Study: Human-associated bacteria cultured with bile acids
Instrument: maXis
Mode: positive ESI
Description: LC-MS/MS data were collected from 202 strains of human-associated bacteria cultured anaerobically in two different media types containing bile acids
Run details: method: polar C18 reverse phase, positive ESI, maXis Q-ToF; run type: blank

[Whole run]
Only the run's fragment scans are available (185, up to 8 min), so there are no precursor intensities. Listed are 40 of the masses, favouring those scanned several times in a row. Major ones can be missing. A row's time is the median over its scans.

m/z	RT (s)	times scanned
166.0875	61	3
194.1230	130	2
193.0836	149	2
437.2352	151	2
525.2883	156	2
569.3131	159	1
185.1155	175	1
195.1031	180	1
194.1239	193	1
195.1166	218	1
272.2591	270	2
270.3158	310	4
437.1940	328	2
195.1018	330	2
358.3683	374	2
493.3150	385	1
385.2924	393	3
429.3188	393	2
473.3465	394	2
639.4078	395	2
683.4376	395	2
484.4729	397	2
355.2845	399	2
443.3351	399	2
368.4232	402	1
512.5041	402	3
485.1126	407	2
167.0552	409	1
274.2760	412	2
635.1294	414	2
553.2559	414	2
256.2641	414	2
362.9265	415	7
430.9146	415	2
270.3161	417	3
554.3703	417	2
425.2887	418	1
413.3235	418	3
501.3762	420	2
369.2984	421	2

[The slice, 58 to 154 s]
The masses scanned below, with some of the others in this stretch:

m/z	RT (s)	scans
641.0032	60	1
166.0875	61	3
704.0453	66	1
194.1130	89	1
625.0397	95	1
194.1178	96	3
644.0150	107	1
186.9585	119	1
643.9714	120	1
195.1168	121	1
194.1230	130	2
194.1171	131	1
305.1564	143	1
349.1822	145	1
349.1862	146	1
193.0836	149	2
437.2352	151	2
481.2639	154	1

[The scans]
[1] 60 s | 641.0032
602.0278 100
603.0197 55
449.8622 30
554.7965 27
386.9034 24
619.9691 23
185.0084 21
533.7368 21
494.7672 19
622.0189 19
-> Reads as inorganic or metal-containing ion. (p = 0.65)

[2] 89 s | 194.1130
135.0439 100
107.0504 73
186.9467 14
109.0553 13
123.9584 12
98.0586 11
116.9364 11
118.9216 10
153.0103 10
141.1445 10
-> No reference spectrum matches. No formula scored well.

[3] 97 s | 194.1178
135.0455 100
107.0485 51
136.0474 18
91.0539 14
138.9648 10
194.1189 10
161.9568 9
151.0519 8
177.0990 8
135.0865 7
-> Ion formula C11H16NO2+; adduct and structure open. This scan alone may not settle the call.

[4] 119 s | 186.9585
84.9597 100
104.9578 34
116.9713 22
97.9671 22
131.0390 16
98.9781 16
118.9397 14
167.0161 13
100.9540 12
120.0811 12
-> Reads as inorganic or metal-containing ion. (p = 0.65)

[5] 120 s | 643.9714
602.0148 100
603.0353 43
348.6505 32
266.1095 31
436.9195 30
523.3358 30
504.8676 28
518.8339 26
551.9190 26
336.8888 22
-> Reads as inorganic or metal-containing ion. (p = 0.65)

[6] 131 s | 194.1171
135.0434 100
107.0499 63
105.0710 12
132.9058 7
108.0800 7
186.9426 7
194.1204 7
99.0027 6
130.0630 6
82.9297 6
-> Ion formula C11H16NO2+; adduct and structure open. This scan alone may not settle the call. (p = 0.98).
Peak assignments: 135.0434 C8H7O2+; 108.0800 C7H10N+; 107.0499 C7H7O+
Structure candidates for C11H16NO2 [M]+, most likely first: (4-carboxyphenyl)methyl-trimethylazanium, C[N+](C)(C)Cc1ccc(C(=O)O)cc1 24%; something else 76%

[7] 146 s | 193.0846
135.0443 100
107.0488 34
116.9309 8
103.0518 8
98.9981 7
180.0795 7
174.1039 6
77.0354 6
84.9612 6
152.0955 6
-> Best ion formula, uncertain: C9H14NaO3+. This scan alone may not settle the call.

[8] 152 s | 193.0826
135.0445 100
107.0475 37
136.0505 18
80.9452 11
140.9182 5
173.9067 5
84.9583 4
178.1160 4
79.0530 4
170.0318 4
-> Best ion formula, uncertain: C9H14NaO3+. This scan alone may not settle the call.

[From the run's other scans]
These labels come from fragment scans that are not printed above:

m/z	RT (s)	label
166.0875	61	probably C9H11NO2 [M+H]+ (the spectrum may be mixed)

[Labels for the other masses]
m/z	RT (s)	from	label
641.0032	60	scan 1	probably an inorganic or metal-containing ion
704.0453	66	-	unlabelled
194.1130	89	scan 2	unlabelled
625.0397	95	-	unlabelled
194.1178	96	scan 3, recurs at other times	probably C11H16NO2+ (perhaps background, or a peak's tail)
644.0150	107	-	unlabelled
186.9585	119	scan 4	probably an inorganic or metal-containing ion
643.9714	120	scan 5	probably an inorganic or metal-containing ion
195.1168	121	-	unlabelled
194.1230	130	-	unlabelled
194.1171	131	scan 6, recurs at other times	probably C11H16NO2+ (perhaps background, or a peak's tail)
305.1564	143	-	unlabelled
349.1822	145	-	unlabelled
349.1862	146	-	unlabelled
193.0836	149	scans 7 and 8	tentatively C9H14NaO3+
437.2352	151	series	likely a PEG-type polymer or detergent, one of a series with steps of C2H4O
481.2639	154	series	likely a PEG-type polymer or detergent, one of a series with steps of C2H4O